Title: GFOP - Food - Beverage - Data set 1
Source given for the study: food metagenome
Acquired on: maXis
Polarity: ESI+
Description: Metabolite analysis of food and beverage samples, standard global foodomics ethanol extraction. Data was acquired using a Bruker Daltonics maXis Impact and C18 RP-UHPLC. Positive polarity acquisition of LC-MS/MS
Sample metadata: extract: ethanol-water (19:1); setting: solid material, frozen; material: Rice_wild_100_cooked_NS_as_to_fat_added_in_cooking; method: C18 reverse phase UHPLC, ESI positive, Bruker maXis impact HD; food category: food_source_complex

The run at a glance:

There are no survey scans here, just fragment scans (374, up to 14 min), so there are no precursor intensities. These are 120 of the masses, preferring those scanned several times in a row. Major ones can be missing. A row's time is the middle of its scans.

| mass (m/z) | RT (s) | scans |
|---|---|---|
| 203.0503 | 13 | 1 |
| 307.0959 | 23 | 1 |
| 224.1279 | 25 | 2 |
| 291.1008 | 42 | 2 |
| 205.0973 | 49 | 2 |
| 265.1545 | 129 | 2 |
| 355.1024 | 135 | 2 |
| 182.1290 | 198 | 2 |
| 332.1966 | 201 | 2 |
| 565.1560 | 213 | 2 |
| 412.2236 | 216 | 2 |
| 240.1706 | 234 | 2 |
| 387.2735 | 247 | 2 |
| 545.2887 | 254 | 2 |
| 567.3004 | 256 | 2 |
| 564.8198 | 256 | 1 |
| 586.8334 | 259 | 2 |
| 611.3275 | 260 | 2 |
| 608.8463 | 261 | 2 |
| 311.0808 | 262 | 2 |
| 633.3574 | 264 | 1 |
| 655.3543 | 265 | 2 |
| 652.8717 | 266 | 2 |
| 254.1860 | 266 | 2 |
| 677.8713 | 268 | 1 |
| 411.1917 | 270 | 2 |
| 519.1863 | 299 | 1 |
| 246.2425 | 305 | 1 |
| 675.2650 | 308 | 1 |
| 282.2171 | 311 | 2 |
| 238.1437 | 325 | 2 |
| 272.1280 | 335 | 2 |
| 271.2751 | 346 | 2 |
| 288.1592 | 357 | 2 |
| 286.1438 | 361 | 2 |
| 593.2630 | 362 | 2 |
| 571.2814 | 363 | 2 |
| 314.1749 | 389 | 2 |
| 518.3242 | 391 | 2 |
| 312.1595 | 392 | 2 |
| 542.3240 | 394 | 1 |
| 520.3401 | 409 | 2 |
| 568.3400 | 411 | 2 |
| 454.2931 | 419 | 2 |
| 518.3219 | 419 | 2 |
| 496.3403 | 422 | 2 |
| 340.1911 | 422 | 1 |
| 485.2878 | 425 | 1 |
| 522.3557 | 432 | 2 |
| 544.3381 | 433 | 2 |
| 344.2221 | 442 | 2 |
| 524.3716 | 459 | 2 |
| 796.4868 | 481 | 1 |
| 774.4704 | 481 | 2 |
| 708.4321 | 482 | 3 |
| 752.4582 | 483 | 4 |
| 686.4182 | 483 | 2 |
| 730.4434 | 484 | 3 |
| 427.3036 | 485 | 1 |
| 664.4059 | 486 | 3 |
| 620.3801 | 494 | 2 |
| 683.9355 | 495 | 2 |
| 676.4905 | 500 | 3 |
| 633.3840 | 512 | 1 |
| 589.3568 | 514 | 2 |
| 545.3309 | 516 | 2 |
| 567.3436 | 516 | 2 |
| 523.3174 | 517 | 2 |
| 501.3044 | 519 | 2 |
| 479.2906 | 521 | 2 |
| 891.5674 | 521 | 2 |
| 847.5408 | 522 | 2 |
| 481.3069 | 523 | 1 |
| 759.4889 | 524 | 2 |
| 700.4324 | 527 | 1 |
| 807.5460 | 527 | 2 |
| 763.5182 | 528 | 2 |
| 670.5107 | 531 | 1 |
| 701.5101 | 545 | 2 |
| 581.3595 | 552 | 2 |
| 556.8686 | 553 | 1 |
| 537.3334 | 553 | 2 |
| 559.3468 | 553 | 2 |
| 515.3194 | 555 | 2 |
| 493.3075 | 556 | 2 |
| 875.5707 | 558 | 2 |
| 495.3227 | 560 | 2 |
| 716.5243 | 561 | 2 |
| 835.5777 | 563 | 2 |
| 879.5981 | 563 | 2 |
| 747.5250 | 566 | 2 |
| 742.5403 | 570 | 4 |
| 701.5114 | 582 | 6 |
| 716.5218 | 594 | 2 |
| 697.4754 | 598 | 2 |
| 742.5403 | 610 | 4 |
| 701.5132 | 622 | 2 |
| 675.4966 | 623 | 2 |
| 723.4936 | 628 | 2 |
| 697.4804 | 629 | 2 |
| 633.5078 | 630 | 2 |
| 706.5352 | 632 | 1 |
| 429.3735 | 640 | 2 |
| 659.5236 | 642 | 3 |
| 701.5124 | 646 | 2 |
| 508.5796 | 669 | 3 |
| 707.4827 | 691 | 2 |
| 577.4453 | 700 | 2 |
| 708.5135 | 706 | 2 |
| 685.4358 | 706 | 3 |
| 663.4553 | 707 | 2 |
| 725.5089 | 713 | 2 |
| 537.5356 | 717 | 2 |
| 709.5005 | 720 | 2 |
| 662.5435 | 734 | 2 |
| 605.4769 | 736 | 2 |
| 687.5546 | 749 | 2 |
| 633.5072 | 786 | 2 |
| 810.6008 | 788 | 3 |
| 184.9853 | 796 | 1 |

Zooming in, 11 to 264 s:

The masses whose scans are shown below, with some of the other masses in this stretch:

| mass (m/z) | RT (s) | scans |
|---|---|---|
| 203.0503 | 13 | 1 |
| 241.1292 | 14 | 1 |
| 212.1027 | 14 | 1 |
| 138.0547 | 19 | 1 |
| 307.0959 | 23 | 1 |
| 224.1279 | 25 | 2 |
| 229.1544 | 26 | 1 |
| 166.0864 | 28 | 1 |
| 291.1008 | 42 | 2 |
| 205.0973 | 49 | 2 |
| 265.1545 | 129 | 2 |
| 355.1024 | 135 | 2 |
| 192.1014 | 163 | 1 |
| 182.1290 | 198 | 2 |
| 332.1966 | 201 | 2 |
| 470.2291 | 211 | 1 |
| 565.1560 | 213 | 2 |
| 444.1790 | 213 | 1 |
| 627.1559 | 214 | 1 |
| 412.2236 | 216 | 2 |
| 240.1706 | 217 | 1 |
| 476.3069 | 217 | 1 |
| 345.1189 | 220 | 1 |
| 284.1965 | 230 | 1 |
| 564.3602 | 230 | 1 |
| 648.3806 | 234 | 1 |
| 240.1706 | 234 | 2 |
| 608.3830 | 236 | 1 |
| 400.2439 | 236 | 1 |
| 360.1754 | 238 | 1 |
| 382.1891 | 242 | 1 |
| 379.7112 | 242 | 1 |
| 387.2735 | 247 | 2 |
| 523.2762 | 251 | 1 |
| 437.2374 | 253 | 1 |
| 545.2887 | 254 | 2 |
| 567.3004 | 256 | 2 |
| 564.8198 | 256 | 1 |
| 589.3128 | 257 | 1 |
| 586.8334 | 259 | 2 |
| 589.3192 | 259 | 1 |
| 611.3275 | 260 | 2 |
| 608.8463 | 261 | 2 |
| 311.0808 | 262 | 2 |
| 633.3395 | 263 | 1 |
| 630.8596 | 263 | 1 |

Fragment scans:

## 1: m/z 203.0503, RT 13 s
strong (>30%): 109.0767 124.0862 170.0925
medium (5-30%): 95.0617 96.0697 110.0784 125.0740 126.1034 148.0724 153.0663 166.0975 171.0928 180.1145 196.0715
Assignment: Low-mass fragments fit 153.0663 C7H9N2O2+, 109.0767 C6H9N2+.

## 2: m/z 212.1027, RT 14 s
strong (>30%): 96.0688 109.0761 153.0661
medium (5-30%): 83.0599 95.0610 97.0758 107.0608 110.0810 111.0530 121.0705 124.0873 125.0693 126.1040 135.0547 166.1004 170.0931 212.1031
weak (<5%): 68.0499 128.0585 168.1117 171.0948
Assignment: [M+H]+ of C9H13N3O3, probably N-Acetyl-3-methylhistidine, CC(=O)NC(Cc1cncn1C)C(=O)O.
Peak assignments: 212.1031 = C9H14N3O3+ precursor; 170.0931 = C7H12N3O2+; 153.0661 = C7H9N2O2+ from *C(Cc1cncn1C)C(=O)O; 135.0547 = C7H7N2O+; 124.0873 = C6H10N3+; 109.0761 = C6H9N2+; 107.0608 = C6H7N2+; 97.0758 = C5H9N2+ from *Cc1cncn1C; 95.0610 = C5H7N2+ from *Cc1cncn1C; 83.0599 = C4H7N2+ from *c1cncn1C; 68.0499 = C4H6N+
Structure candidates for C9H13N3O3 [M+H]+, most likely first: N-Acetyl-3-methylhistidine, CC(=O)NC(Cc1cncn1C)C(=O)O (77%); N-Acetyl-1-methyl-histidine, CC(=O)NC(Cc1cn(C)cn1)C(=O)O (3%); none of these (20%)

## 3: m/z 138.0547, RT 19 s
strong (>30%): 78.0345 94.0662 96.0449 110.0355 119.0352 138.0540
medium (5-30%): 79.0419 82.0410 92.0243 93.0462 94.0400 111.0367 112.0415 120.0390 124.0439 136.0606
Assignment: Best ion formula, uncertain: C7H8NO2+.
Peak assignments: 138.0540 = C7H8NO2+ precursor; 110.0355 = C6H6O2+•; 96.0449 = C5H6NO+; 94.0662 = C6H8N+; 78.0345 = C5H4N+

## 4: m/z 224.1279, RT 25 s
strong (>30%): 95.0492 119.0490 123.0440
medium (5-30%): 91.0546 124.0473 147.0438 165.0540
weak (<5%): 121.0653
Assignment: [M]+ of C12H18NO3, probably tyrosine betaine, C[N+](C)(C)C(Cc1ccc(O)cc1)C(=O)O.
Peak assignments: 165.0540 = C9H9O3+ from *C(Cc1ccc(O)cc1)C(=O)O; 147.0438 = C9H7O2+; 123.0440 = C7H7O2+; 121.0653 = C8H9O+; 119.0490 = C8H7O+; 95.0492 = C6H7O+ from *c1ccc(O)cc1; 91.0546 = C7H7+ benzyl/tropylium
Structure candidates for C12H18NO3 [M]+, most likely first: tyrosine betaine, C[N+](C)(C)C(Cc1ccc(O)cc1)C(=O)O (72%); none of these (28%)

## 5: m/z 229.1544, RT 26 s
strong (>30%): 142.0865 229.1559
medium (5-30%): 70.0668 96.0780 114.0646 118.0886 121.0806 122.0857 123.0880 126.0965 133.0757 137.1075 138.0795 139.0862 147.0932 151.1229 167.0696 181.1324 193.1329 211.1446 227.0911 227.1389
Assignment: Best ion formula, uncertain: C11H21N2O3+.
Peak assignments: 229.1559 = C11H21N2O3+ precursor; 211.1446 = C11H19N2O2+; 193.1329 = C11H17N2O+; 151.1229 = C9H15N2+; 142.0865 = C7H12NO2+; 139.0862 = C7H11N2O+; 137.1075 = C8H13N2+; 133.0757 = C8H9N2+

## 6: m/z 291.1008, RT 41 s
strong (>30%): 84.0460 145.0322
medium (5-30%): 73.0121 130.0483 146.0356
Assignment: [M+H]+ of C11H18N2O5S, probably Glutamyl-S-allylcysteine, C=CCSCC(NC(=O)CCC(N)C(=O)O)C(=O)O. Likely class: Carboxylic acids and derivatives.
Peak assignments: 145.0322 = C6H9O2S+ from *C(CSCC=C)C(=O)O
Structure candidates for C11H18N2O5S [M+H]+, most likely first: Glutamyl-S-allylcysteine, C=CCSCC(NC(=O)CCC(N)C(=O)O)C(=O)O (83%); none of these (17%)

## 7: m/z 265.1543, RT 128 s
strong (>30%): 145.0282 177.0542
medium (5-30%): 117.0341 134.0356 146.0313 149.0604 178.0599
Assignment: Neutral formula C14H20N2O3 ([M+H]+); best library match Feruloylputrescine, SMILES COc1cc(C=CC(=O)NCCCCN)ccc1O.
Peak assignments: 177.0542 = C10H9O3+ feruloyl acylium; 149.0604 = C9H9O2+ from *C=Cc1ccc(O)c(OC)c1; 145.0282 = C9H5O2+; 117.0341 = C8H5O+

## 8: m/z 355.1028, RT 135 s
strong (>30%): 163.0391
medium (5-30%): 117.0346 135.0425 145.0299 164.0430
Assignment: Composition C16H19O9+; not identified further. Another ion of the same compound would help confirm this.
Peak assignments: 163.0391 = C9H7O3+

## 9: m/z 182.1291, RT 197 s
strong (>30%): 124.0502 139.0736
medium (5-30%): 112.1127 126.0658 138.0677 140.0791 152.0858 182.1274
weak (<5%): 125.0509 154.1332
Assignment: C9H16N3O+; most likely C9H15N3O as [M+H]+. No structure assigned.
Peak assignments: 182.1274 = C9H16N3O+ precursor; 154.1332 = C8H16N3+; 139.0736 = C6H9N3O+•; 126.0658 = C5H8N3O+; 124.0502 = C5H6N3O+; 112.1127 = C7H14N+

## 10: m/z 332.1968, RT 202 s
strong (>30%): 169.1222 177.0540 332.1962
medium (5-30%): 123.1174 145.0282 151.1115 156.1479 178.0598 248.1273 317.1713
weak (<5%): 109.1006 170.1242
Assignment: Best ion formula, uncertain: C18H26N3O3+. Another ion of the same compound would help confirm this.
Peak assignments: 332.1962 = C18H26N3O3+ precursor; 248.1273 = C14H18NO3+; 177.0540 = C10H9O3+; 169.1222 = C10H17O2+; 151.1115 = C10H15O+; 145.0282 = C9H5O2+; 123.1174 = C9H15+; 109.1006 = C8H13+

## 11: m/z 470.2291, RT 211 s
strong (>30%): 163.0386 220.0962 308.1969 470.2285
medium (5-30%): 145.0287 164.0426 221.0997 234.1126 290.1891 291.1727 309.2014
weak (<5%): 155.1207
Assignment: [M+H]+ of C25H31N3O6; a weak lead is NCCCN(CCCCNC(=O)C=Cc1ccc(O)c(O)c1)C(=O)C=Cc1ccc(O)c(O)c1 or something close to it.
Peak assignments: 470.2285 = C25H32N3O6+ precursor; 308.1969 = C16H26N3O3+; 234.1126 = C13H16NO3+; 220.0962 = C12H14NO3+; 163.0386 = C9H7O3+; 145.0287 = C9H5O2+

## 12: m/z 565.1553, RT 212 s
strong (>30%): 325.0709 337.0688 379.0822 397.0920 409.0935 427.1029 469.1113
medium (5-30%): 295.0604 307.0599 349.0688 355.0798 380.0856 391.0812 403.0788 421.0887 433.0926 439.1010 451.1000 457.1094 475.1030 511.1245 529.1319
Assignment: Composition C26H29O14+; not identified further.

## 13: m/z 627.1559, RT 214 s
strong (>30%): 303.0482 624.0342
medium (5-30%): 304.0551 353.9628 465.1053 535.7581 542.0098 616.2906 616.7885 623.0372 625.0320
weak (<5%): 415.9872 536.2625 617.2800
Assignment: Best ion formula, uncertain: C27H31O17+. Much of the strong signal is not assigned to this ion.

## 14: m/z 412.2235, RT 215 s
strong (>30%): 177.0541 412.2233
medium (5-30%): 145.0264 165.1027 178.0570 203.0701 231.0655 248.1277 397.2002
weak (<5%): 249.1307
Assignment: Composition C23H30N3O4+; not identified further.
Peak assignments: 412.2233 = C23H30N3O4+ precursor; 397.2002 = C22H27N3O4+•; 248.1277 = C14H18NO3+; 231.0655 = C13H11O4+; 203.0701 = C12H11O3+; 177.0541 = C10H9O3+; 165.1027 = C9H13N2O+

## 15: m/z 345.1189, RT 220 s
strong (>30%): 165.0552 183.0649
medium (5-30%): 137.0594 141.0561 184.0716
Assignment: [M+H]+ of C15H20O9; a weak lead is Annphenone, COc1cc(OC2OC(CO)C(O)C(O)C2O)cc(O)c1C(C)=O or something close to it. Likely class: Organooxygen compounds.
Peak assignments: 183.0649 = C9H11O4+; 165.0552 = C9H9O3+; 137.0594 = C8H9O2+
Structure candidates for C15H20O9 [M+H]+, most likely first: Annphenone, COc1cc(OC2OC(CO)C(O)C(O)C2O)cc(O)c1C(C)=O (16%); pleoside, COc1cc(O)c(C(C)=O)c(OC2OC(CO)C(O)C(O)C2O)c1 (10%); none of these (74%)

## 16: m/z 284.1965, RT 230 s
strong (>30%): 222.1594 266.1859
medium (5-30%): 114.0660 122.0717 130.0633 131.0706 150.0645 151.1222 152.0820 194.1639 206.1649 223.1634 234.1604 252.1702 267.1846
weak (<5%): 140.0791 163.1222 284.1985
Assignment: C14H26N3O3+; most likely C14H25N3O3 as [M+H]+. No structure assigned. A better scan would help confirm this.
Peak assignments: 284.1985 = C14H26N3O3+ precursor; 266.1859 = C14H24N3O2+; 252.1702 = C13H22N3O2+; 234.1604 = C13H20N3O+; 222.1594 = C12H20N3O+; 206.1649 = C12H20N3+; 163.1222 = C10H15N2+; 152.0820 = C7H10N3O+; 151.1222 = C9H15N2+; 131.0706 = C6H11O3+; 122.0717 = C6H8N3+; 114.0660 = C4H8N3O+

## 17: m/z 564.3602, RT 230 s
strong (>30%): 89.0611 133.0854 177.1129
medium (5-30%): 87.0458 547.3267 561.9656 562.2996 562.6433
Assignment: dodecaethylene glycol, OCCOCCOCCOCCOCCOCCOCCOCCOCCOCCOCCOCCO; C24H50O13, [M+NH4]+. No standard was run. Likely class: Organooxygen compounds. A better scan would help confirm this.
Peak assignments: 177.1129 = C8H17O4+ from *CCOCCOCCOCCO; 133.0854 = C6H13O3+ from *CCOCCOCCO
Structure candidates for C24H50O13 [M+NH4]+, most likely first: dodecaethylene glycol, OCCOCCOCCOCCOCCOCCOCCOCCOCCOCCOCCOCCO (93%); none of these (7%)

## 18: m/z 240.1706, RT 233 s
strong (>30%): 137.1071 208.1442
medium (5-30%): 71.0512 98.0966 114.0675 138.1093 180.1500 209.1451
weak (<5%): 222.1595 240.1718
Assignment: C12H22N3O2+; most likely C12H21N3O2 as [M+H]+. No structure assigned.
Peak assignments: 240.1718 = C12H22N3O2+ precursor; 222.1595 = C12H20N3O+; 208.1442 = C11H18N3O+; 180.1500 = C10H18N3+; 137.1071 = C8H13N2+; 98.0966 = C6H12N+

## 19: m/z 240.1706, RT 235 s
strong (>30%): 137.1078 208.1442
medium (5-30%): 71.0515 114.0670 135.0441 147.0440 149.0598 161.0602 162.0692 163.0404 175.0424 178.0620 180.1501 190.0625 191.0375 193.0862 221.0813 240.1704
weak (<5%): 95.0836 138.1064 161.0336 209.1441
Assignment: Best ion formula, uncertain: C12H22N3O2+. The call may need more than this one scan.
Peak assignments: 240.1704 = C12H22N3O2+ precursor; 208.1442 = C11H18N3O+; 180.1501 = C10H18N3+; 137.1078 = C8H13N2+; 114.0670 = C4H8N3O+

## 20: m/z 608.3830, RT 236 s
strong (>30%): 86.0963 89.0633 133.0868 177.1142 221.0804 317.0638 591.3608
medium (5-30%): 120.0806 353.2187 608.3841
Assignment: Best ion formula, uncertain: C26H58NO14+.
Peak assignments: 608.3841 = C26H58NO14+ precursor; 591.3608 = C26H55O14+; 221.0804 = C12H13O4+; 177.1142 = C11H15NO+•; 133.0868 = C6H13O3+

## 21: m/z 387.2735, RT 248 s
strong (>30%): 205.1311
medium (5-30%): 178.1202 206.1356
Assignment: Composition C20H36N4NaO2+; not identified further.
Peak assignments: 205.1311 = C10H18N2NaO+; 178.1202 = C9H17NNaO+

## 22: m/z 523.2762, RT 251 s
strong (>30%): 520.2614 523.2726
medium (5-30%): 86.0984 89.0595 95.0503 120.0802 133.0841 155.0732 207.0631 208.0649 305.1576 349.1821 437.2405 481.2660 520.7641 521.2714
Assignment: Neutral losses: C2H2O to 481.2660. Low-mass fragments fit 120.0802 C8H10N+, 89.0595 C4H9O2+. Commonly read as 120.0802 (phenylalanine immonium), 89.0595 (polyethylene glycol unit), though other structures fit.

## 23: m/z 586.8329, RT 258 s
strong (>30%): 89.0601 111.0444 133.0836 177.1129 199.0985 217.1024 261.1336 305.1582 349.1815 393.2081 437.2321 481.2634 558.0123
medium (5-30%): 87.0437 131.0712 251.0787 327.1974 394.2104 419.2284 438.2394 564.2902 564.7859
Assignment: Low-mass fragments fit 111.0444 C6H7O2+, 89.0601 C4H9O2+, 87.0437 C4H7O2+. Commonly read as 89.0601 (polyethylene glycol unit), though other structures fit.

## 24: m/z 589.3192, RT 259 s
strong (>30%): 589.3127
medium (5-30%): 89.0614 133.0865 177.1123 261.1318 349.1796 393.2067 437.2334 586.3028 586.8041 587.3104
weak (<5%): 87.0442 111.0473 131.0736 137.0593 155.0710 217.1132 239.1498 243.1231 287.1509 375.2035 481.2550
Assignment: Low-mass fragments fit 155.0710 C8H11O3+, 133.0865 C6H13O3+, 87.0442 C4H7O2+. Commonly read as 133.0865 (polyethylene glycol unit), though other structures fit.

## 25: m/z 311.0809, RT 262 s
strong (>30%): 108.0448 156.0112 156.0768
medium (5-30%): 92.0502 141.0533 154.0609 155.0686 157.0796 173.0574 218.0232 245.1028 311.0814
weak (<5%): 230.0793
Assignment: [M+H]+ of C12H14N4O4S, probably Sulfadimethoxine, COc1cc(NS(=O)(=O)c2ccc(N)cc2)nc(OC)n1. Likely class: Benzene and substituted derivatives.
Peak assignments: 311.0814 = C12H15N4O4S+ precursor; 245.1028 = C12H13N4O2+; 218.0232 = C6H8N3O4S+ from *S(=O)(=O)Nc1cc(OC)nc(OC)n1; 156.0768 = C6H10N3O2+ from *Nc1cc(OC)nc(OC)n1; 156.0112 = C6H6NO2S+ from *S(=O)(=O)c1ccc(N)cc1; 154.0609 = C6H8N3O2+ from *Nc1cc(OC)nc(OC)n1; 108.0448 = C6H6NO+; 92.0502 = C6H6N+ from *c1ccc(N)cc1
Structure candidates for C12H14N4O4S [M+H]+, most likely first: Sulfadimethoxine, COc1cc(NS(=O)(=O)c2ccc(N)cc2)nc(OC)n1 (79%); sulphamoprine, COc1cc(OC)nc(NS(=O)(=O)c2ccc(N)cc2)n1 (9%); Sulfadoxine, COc1ncnc(NS(=O)(=O)c2ccc(N)cc2)c1OC (5%); none of these (7%)

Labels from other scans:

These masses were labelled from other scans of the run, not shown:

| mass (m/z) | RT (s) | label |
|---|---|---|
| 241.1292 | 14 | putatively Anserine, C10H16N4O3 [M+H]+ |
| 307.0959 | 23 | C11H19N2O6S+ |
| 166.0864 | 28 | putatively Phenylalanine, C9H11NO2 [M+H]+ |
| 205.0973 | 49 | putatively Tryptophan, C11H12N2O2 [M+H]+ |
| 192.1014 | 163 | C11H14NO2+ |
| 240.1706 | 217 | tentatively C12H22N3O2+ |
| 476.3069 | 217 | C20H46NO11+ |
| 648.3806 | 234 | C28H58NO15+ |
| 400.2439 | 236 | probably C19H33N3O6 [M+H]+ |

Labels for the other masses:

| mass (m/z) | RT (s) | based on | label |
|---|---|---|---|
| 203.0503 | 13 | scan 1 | unassigned |
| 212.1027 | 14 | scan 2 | likely N-Acetyl-3-methylhistidine, C9H13N3O3 [M+H]+ |
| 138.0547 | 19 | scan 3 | tentatively C7H8NO2+ |
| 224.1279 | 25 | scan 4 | likely tyrosine betaine, C12H18NO3 [M]+ |
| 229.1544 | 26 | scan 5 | tentatively C11H21N2O3+ |
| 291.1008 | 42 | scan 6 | likely Glutamyl-S-allylcysteine, C11H18N2O5S [M+H]+ |
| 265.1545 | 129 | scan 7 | putatively Feruloylputrescine, C14H20N2O3 [M+H]+ |
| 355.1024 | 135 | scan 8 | probably C16H19O9+ |
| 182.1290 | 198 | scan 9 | probably C9H15N3O [M+H]+ |
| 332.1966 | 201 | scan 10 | tentatively C18H26N3O3+ |
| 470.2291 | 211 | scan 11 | tentatively NCCCN(CCCCNC(=O)C=Cc1ccc(O)c(O)c1)C(=O)C=Cc1ccc(O)c(O)c1 or an isomer, C25H31N3O6 [M+H]+ |
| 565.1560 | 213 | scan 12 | probably C26H29O14+ |
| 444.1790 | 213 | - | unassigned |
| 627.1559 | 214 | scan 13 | tentatively C27H31O17+ (the spectrum may be mixed) |
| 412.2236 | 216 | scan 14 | C23H30N3O4+ |
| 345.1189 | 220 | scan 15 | tentatively Annphenone or an isomer, C15H20O9 [M+H]+ |
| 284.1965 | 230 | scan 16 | probably C14H25N3O3 [M+H]+ |
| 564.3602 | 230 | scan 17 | likely dodecaethylene glycol, C24H50O13 [M+NH4]+, usually a lab contaminant |
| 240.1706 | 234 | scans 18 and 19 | probably C12H21N3O2 [M+H]+ |
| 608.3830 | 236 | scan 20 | tentatively C26H58NO14+ |
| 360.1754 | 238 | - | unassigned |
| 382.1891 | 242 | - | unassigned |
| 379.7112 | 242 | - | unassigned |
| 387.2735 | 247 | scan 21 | C20H36N4NaO2+ |
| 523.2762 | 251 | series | likely an ethoxylated polymer, in a series with steps of C2H4O |
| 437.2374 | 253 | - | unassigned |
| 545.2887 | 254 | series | likely an ethoxylated polymer, in a series with steps of C2H4O |
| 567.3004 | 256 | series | likely an ethoxylated polymer, in a series with steps of C2H4O |
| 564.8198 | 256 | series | likely an ethoxylated polymer, in a series with steps of C2H4O |
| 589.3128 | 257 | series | likely an ethoxylated polymer, in a series with steps of C2H4O |
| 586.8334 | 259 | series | likely an ethoxylated polymer, in a series with steps of C2H4O |
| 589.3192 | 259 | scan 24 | unassigned |
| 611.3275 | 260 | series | likely an ethoxylated polymer, in a series with steps of C2H4O |
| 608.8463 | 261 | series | likely an ethoxylated polymer, in a series with steps of C2H4O |
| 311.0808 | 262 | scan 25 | likely Sulfadimethoxine, C12H14N4O4S [M+H]+, often an added standard |
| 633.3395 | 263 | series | likely an ethoxylated polymer, in a series with steps of C2H4O |
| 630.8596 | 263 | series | likely an ethoxylated polymer, in a series with steps of C2H4O |